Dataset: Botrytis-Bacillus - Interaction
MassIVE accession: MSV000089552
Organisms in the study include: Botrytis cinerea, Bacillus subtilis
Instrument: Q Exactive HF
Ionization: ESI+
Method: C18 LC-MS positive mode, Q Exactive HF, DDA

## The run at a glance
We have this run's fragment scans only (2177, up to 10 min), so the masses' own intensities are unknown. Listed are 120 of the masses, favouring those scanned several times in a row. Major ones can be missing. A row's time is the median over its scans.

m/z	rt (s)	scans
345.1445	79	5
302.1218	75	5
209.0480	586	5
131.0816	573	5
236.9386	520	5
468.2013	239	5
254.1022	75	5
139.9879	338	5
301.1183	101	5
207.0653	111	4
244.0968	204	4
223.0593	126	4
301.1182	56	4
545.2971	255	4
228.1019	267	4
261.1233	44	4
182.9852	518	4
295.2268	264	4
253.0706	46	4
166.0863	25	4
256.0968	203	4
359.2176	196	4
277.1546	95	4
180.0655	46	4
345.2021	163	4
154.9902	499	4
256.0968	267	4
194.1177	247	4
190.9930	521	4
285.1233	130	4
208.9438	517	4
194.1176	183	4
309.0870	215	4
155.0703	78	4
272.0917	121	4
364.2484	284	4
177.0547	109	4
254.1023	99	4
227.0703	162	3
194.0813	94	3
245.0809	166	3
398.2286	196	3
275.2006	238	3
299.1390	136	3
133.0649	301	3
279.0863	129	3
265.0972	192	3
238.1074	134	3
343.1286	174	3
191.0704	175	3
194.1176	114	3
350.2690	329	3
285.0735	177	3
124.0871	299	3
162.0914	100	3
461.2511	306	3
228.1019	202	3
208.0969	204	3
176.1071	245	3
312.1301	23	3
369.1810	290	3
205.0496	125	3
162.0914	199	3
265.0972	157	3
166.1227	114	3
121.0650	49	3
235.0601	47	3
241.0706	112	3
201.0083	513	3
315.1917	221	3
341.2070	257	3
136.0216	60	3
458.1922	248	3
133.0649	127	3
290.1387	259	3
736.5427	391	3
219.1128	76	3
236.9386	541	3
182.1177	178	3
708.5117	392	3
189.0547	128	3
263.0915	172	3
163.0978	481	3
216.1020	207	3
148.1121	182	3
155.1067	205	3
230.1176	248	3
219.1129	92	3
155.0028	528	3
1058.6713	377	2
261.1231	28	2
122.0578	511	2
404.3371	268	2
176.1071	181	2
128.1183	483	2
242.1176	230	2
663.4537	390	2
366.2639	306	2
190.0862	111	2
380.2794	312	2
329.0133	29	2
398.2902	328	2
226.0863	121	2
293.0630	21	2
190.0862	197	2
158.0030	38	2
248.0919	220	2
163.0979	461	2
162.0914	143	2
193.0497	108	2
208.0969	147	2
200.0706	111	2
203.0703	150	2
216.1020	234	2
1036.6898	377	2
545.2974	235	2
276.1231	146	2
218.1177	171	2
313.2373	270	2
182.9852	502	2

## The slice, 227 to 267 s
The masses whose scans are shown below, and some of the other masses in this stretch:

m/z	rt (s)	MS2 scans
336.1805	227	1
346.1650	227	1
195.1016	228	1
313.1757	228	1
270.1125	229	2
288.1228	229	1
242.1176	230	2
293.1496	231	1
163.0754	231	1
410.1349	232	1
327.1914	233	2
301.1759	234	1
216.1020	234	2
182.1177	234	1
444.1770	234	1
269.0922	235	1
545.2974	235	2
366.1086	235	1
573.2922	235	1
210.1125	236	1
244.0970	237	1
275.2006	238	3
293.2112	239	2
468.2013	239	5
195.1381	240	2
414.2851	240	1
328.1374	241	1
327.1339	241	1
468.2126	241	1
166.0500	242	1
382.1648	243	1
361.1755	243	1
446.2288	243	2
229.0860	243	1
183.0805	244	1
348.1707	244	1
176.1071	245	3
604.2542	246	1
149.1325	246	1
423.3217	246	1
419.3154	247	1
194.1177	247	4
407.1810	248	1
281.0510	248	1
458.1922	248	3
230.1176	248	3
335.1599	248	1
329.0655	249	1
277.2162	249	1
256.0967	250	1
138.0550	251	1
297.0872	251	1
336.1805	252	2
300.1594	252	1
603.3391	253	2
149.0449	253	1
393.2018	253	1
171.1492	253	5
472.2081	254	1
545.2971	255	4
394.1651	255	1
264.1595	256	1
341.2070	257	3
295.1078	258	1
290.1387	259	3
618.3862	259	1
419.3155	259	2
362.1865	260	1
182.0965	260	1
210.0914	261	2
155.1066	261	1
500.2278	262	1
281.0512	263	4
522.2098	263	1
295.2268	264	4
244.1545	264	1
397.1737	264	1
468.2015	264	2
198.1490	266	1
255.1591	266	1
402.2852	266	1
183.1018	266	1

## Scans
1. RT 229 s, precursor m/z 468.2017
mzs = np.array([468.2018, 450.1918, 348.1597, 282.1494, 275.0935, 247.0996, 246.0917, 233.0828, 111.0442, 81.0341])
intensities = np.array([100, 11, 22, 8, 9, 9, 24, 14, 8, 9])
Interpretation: Best ion formula, uncertain: C26H30NO7+.
Peak formulas, by exact mass: 468.2018 = C26H30NO7+ (precursor); 450.1918 = C26H28NO6+; 348.1597 = C22H22NO3+; 282.1494 = C18H20NO2+; 247.0996 = C17H13NO+•; 246.0917 = C17H12NO+; 111.0442 = C6H7O2+; 81.0341 = C5H5O+

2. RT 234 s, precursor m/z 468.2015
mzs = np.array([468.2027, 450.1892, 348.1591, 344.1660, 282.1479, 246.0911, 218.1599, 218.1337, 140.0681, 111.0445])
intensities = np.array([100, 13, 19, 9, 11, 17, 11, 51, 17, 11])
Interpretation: Best ion formula, uncertain: C26H30NO7+. This scan alone may not settle the call.

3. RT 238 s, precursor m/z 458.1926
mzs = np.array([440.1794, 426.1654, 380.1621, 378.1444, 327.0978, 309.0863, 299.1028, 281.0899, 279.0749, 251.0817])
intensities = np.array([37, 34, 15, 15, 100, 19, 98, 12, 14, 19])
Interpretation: Ion C23H28N3O7+, likely [M+H]+ of C23H27N3O7; structure open. This scan alone may not settle the call.
Peak formulas, by exact mass: 380.1621 = C21H22N3O4+; 327.0978 = C17H15N2O5+; 299.1028 = C16H15N2O4+; 281.0899 = C13H15NO6+•; 279.0749 = C13H13NO6+•; 251.0817 = C15H11N2O2+

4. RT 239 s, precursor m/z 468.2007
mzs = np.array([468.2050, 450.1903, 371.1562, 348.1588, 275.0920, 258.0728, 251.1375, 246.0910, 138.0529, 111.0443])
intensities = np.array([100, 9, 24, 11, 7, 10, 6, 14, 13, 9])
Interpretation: Best ion formula, uncertain: C26H30NO7+. This scan alone may not settle the call.

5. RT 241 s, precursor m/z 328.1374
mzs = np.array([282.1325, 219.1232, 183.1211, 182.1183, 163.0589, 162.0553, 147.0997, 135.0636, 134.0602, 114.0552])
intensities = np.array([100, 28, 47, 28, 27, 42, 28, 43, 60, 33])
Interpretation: Best ion formula, uncertain: C18H19N2O4+. The selected precursor is its M+1 isotope peak.

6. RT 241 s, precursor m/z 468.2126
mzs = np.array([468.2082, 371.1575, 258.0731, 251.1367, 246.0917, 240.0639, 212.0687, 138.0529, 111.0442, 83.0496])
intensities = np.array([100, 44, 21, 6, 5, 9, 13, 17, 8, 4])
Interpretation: By mass alone: 111.0442 C6H7O2+, 83.0496 C5H7O+. No formula scored well. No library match.

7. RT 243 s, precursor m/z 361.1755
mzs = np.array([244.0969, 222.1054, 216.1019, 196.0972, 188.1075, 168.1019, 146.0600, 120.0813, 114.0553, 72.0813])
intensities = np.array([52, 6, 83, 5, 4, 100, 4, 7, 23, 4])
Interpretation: Tentative formulas, best first: C19H25N2O5+, score 0.90. Top candidate: [M+H]+ of C19H24N2O5. If C19H25N2O5+: assigned ions: 244.0969 C14H14NO3+, 216.1019 C13H14NO2+, 196.0972 C10H14NO3+, 188.1075 C12H14NO+, 168.1019 C9H14NO2+, 146.0600 C9H8NO+, 120.0813 C8H10N+, 114.0553 C5H8NO2+, 72.0813 C4H10N+. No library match.

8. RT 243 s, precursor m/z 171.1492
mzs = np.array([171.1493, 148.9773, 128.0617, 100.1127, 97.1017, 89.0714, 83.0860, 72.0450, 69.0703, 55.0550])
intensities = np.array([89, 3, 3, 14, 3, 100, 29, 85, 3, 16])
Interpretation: Ion C9H19N2O+, likely [M+H]+ of C9H18N2O; structure open.
Possible structures for C9H18N2O [M+H]+ (probability): 3-Cyclohexyl-1,1-dimethylurea, CN(C)C(=O)NC1CCCCC1 (28%); something else (72%)
Peak formulas, by exact mass: 171.1493 = C9H19N2O+ (precursor); 100.1127 = C6H14N+; 89.0714 = C3H9N2O+; 83.0860 = C6H11+; 72.0450 = C3H6NO+; 55.0550 = C4H7+

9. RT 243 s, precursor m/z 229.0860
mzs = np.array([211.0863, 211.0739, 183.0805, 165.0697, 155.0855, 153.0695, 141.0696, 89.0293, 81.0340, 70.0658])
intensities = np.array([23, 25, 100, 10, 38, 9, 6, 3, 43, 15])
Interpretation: Neutral losses: CH2O2 to 183.0805, C2H2O3 to 155.0855. By mass alone: 155.0855 C12H11+, 81.0340 C5H5O+. No formula scored well. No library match.

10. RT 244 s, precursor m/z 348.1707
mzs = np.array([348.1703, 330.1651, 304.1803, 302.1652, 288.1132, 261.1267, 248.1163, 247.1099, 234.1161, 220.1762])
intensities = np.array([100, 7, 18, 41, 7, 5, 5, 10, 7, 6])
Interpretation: Ion C21H22N3O2+, likely [M+H]+ of C21H21N3O2; structure open.
Possible structures for C21H21N3O2 [M+H]+ (probability): CC(C)C(Nc1cnc(-c2ccccc2)c(-c2ccccc2)n1)C(=O)O (in silico) (16%); something else (84%)
Peak formulas, by exact mass: 348.1703 = C21H22N3O2+ (precursor); 302.1652 = C20H20N3+; 288.1132 = C18H14N3O+; 261.1267 = C17H15N3+•; 234.1161 = C16H14N2+•

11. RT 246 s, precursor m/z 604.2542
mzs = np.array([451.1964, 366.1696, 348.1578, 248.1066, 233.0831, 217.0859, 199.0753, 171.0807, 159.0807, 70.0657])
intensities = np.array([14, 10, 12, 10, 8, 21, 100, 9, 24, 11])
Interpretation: By mass alone: 70.0657 C4H8N+. No formula scored well. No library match.

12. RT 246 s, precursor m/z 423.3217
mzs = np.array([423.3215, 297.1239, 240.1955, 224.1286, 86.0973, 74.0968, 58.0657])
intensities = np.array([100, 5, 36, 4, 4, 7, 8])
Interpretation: Best ion formula, uncertain: C24H43N2O4+.
Peak formulas, by exact mass: 423.3215 = C24H43N2O4+ (precursor); 240.1955 = C14H26NO2+; 224.1286 = C12H18NO3+; 86.0973 = C5H12N+; 74.0968 = C4H12N+; 58.0657 = C3H8N+

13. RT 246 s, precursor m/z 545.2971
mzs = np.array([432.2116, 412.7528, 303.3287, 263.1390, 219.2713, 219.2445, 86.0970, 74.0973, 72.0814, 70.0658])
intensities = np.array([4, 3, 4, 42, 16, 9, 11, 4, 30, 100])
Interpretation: Ion C28H41N4O7+, likely [M+H]+ of C28H40N4O7; structure open.
Peak formulas, by exact mass: 263.1390 = C14H19N2O3+; 86.0970 = C5H12N+; 74.0973 = C4H12N+; 72.0814 = C4H10N+; 70.0658 = C4H8N+

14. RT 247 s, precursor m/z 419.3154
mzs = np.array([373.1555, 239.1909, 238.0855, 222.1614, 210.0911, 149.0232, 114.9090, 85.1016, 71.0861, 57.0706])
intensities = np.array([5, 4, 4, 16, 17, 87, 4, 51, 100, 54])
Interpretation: Ion C26H43O4+, likely [M+H]+ of C26H42O4; structure open. Class: Benzene and substituted derivatives.
Peak formulas, by exact mass: 222.1614 = C14H22O2+•; 149.0232 = C8H5O3+; 85.1016 = C6H13+; 71.0861 = C5H11+; 57.0706 = C4H9+

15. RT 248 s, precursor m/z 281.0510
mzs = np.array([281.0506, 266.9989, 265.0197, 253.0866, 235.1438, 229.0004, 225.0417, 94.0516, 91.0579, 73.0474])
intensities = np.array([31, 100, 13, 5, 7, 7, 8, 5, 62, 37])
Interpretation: Reads as siloxane background ion.

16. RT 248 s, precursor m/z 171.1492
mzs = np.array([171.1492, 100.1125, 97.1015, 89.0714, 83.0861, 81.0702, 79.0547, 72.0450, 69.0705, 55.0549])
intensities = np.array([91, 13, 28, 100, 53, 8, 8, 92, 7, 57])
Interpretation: Ion C9H19N2O+, likely [M+H]+ of C9H18N2O; structure open.
Possible structures for C9H18N2O [M+H]+ (probability): 3-Cyclohexyl-1,1-dimethylurea, CN(C)C(=O)NC1CCCCC1 (48%); something else (52%)
Peak formulas, by exact mass: 171.1492 = C9H19N2O+ (precursor); 100.1125 = C6H14N+; 97.1015 = C7H13+; 89.0714 = C3H9N2O+; 83.0861 = C6H11+; 81.0702 = C6H9+; 79.0547 = C6H7+; 72.0450 = C3H6NO+; 69.0705 = C5H9+; 55.0549 = C4H7+

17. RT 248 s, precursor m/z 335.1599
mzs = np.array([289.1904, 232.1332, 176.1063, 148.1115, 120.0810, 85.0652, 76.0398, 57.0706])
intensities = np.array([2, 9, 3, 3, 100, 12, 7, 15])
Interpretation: Ion C17H23N2O5+, likely [M+H]+ of C17H22N2O5; structure open. Class: Carboxylic acids and derivatives.
Peak formulas, by exact mass: 232.1332 = C14H18NO2+; 120.0810 = C8H10N+; 85.0652 = C5H9O+; 76.0398 = C2H6NO2+; 57.0706 = C4H9+

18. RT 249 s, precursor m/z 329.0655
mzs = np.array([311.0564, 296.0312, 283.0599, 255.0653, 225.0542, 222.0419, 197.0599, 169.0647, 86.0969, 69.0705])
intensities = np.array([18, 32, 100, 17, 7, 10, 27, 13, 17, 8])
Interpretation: Neutral losses: H2O to 311.0564, CH2O2 to 283.0599, C2H2O3 to 255.0653. By mass alone: 86.0969 C5H12N+. Often a marker: 86.0969 (leucine or isoleucine immonium); isomers are possible. No formula scored well. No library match.

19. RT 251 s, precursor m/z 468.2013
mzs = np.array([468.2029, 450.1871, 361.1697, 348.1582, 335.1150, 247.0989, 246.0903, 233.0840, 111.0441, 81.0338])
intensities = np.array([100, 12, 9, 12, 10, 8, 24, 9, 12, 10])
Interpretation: By mass alone: 111.0441 C6H7O2+, 81.0338 C5H5O+. No formula scored well. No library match.

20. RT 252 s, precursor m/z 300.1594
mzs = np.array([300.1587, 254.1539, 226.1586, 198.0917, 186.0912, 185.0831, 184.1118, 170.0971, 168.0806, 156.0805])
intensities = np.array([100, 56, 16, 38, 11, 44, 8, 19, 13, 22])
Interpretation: Ion C18H22NO3+, likely [M+H]+ of C18H21NO3; structure open. Class: Carboxylic acids and derivatives.
Peak formulas, by exact mass: 300.1587 = C18H22NO3+ (precursor); 254.1539 = C17H20NO+; 226.1586 = C16H20N+; 198.0917 = C13H12NO+; 186.0912 = C12H12NO+; 185.0831 = C12H11NO+•; 184.1118 = C13H14N+; 170.0971 = C12H12N+; 168.0806 = C12H10N+; 156.0805 = C11H10N+

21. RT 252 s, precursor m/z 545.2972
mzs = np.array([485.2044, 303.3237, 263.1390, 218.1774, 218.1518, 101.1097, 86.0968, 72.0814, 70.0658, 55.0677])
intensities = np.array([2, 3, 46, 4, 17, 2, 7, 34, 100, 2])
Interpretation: Ion C28H41N4O7+, likely [M+H]+ of C28H40N4O7; structure open.
Peak formulas, by exact mass: 263.1390 = C14H19N2O3+; 86.0968 = C5H12N+; 72.0814 = C4H10N+; 70.0658 = C4H8N+

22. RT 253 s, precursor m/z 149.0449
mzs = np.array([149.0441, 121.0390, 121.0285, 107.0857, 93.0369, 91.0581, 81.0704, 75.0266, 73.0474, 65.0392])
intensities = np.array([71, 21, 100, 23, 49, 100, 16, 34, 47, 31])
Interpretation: No formula scored well. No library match.

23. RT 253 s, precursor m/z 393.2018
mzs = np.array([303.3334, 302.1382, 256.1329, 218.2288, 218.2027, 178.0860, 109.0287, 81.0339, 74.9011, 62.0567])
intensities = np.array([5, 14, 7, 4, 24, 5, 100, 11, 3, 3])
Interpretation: Best ion formula, uncertain: C20H29N2O6+.
Peak formulas, by exact mass: 256.1329 = C16H18NO2+; 218.2027 = C16H26+•; 178.0860 = C10H12NO2+; 109.0287 = C6H5O2+; 81.0339 = C5H5O+

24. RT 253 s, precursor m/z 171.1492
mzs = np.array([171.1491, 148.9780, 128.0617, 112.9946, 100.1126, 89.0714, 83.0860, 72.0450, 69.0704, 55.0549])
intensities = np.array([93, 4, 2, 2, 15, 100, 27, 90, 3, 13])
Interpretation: Ion C9H19N2O+, likely [M+H]+ of C9H18N2O; structure open.
Possible structures for C9H18N2O [M+H]+ (probability): 3-Cyclohexyl-1,1-dimethylurea, CN(C)C(=O)NC1CCCCC1 (28%); something else (72%)
Peak formulas, by exact mass: 171.1491 = C9H19N2O+ (precursor); 100.1126 = C6H14N+; 89.0714 = C3H9N2O+; 83.0860 = C6H11+; 72.0450 = C3H6NO+; 55.0549 = C4H7+

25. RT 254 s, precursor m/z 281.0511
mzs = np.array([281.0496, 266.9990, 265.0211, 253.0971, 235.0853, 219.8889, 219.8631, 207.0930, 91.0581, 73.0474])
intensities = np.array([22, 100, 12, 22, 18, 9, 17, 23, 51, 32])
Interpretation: Reads as siloxane background ion.

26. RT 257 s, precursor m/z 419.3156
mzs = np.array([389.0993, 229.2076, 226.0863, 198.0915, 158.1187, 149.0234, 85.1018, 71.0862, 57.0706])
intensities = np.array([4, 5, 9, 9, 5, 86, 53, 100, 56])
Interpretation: Ion C26H43O4+, likely [M+H]+ of C26H42O4; structure open. Class: Benzene and substituted derivatives.
Peak formulas, by exact mass: 149.0234 = C8H5O3+; 85.1018 = C6H13+; 71.0862 = C5H11+; 57.0706 = C4H9+

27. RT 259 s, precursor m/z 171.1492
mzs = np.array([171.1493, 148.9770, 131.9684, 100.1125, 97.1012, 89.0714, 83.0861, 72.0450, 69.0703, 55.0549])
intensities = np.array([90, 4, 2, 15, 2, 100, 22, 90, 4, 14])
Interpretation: Ion C9H19N2O+, likely [M+H]+ of C9H18N2O; structure open.
Possible structures for C9H18N2O [M+H]+ (probability): 3-Cyclohexyl-1,1-dimethylurea, CN(C)C(=O)NC1CCCCC1 (28%); something else (72%)
Peak formulas, by exact mass: 171.1493 = C9H19N2O+ (precursor); 100.1125 = C6H14N+; 89.0714 = C3H9N2O+; 83.0861 = C6H11+; 72.0450 = C3H6NO+; 55.0549 = C4H7+

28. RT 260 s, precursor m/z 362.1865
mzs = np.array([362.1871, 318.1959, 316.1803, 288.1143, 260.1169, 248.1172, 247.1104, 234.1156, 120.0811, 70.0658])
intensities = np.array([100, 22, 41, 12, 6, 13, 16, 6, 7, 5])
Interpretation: Ion C22H24N3O2+, likely [M+H]+ of C22H23N3O2; structure open.

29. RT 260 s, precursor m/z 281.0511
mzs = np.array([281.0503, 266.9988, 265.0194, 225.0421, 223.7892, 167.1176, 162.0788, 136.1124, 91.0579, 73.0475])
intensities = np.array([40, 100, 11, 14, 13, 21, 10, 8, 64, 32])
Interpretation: Reads as siloxane background ion.

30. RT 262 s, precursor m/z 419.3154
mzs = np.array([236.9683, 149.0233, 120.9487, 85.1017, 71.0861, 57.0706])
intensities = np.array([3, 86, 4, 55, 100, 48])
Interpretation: Ion C26H43O4+, likely [M+H]+ of C26H42O4; structure open. Class: Benzene and substituted derivatives.
Peak formulas, by exact mass: 149.0233 = C8H5O3+; 85.1017 = C6H13+; 71.0861 = C5H11+; 57.0706 = C4H9+

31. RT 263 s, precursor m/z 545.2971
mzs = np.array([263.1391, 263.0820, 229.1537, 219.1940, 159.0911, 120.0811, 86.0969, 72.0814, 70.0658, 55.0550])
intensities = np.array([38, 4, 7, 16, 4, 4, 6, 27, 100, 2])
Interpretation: Best ion formula, uncertain: C28H41N4O7+.
Peak formulas, by exact mass: 263.1391 = C14H19N2O3+; 120.0811 = C8H10N+; 86.0969 = C5H12N+; 72.0814 = C4H10N+; 70.0658 = C4H8N+

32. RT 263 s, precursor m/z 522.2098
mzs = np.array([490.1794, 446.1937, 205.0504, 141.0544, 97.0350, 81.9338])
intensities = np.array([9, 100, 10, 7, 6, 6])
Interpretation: Best ion formula, uncertain: C27H33NNaO8+. Class: Steroids and steroid derivatives.
Peak formulas, by exact mass: 446.1937 = C25H29NNaO5+; 205.0504 = C11H9O4+; 141.0544 = C7H9O3+

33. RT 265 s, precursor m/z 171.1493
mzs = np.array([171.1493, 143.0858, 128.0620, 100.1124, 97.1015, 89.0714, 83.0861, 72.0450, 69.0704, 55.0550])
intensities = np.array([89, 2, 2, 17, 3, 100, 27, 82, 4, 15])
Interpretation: Ion C9H19N2O+, likely [M+H]+ of C9H18N2O; structure open.
Possible structures for C9H18N2O [M+H]+ (probability): 3-Cyclohexyl-1,1-dimethylurea, CN(C)C(=O)NC1CCCCC1 (28%); something else (72%)
Peak formulas, by exact mass: 171.1493 = C9H19N2O+ (precursor); 100.1124 = C6H14N+; 89.0714 = C3H9N2O+; 83.0861 = C6H11+; 72.0450 = C3H6NO+; 69.0704 = C5H9+; 55.0550 = C4H7+

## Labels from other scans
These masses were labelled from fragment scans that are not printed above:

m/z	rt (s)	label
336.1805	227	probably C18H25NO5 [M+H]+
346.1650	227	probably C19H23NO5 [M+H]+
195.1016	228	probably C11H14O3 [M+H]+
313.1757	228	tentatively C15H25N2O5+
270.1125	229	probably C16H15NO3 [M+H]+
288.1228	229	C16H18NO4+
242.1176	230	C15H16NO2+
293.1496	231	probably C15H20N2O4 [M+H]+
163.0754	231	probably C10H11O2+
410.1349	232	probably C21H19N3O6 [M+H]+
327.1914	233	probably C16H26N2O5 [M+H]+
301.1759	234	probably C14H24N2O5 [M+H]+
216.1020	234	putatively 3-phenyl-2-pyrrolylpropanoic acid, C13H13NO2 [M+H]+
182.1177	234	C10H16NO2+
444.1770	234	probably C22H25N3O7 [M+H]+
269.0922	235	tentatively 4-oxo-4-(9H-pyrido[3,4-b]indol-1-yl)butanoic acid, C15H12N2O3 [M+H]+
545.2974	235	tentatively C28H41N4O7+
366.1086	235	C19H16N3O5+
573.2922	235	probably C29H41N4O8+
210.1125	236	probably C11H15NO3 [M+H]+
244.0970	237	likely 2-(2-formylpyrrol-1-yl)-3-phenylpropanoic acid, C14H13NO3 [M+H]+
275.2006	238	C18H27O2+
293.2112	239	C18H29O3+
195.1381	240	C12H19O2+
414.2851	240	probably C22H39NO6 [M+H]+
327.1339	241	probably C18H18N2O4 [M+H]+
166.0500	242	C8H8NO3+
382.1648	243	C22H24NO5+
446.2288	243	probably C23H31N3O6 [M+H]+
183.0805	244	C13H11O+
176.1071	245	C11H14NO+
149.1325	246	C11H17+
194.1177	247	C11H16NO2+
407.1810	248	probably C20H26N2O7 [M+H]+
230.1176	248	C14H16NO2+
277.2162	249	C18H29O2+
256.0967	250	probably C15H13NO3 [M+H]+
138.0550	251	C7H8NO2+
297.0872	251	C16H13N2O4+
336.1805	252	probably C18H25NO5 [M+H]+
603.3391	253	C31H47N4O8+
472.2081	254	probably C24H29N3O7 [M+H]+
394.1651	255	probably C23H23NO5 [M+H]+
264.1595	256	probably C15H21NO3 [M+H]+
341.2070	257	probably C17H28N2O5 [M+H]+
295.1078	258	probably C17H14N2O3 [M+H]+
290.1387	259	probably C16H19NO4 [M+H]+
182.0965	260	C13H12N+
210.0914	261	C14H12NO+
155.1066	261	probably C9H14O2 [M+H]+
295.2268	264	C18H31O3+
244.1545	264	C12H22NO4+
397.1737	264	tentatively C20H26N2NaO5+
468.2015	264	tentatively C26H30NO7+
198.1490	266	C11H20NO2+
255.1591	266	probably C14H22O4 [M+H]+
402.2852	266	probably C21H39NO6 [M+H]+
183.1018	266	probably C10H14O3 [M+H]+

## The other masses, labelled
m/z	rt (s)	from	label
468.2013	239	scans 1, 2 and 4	tentatively C26H30NO7+
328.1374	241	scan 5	perhaps an isotope peak of C18H19N2O4+
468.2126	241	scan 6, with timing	probably [M+Na]+ of the molecule that gives 446.2288 (C23H31N3O6)
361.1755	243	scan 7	unlabelled
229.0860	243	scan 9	unlabelled
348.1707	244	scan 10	probably C21H21N3O2 [M+H]+
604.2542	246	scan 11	unlabelled
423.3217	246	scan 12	tentatively C24H43N2O4+
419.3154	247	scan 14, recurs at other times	probably C26H42O4 [M+H]+ (perhaps background, or a peak's tail)
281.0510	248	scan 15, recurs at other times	probably a siloxane background ion (perhaps background, or a peak's tail)
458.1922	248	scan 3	probably C23H27N3O7 [M+H]+
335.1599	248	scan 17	probably C17H22N2O5 [M+H]+
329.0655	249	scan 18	unlabelled
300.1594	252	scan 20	probably C18H21NO3 [M+H]+
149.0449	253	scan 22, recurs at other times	unlabelled (perhaps background, or a peak's tail)
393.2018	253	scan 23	tentatively C20H29N2O6+
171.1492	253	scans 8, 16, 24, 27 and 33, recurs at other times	probably C9H18N2O [M+H]+ (perhaps background, or a peak's tail)
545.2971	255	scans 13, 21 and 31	probably C28H40N4O7 [M+H]+
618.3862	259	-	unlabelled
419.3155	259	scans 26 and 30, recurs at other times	probably C26H42O4 [M+H]+ (perhaps background, or a peak's tail)
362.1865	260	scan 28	probably C22H23N3O2 [M+H]+
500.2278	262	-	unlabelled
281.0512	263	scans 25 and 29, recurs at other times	probably a siloxane background ion (perhaps background, or a peak's tail)
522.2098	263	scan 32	tentatively C27H33NNaO8+

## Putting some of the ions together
- At 243 s, 2 masses probably come from one molecule, C23H31N3O6: 446.2288 [M+H]+ and 468.2126 [M+Na]+.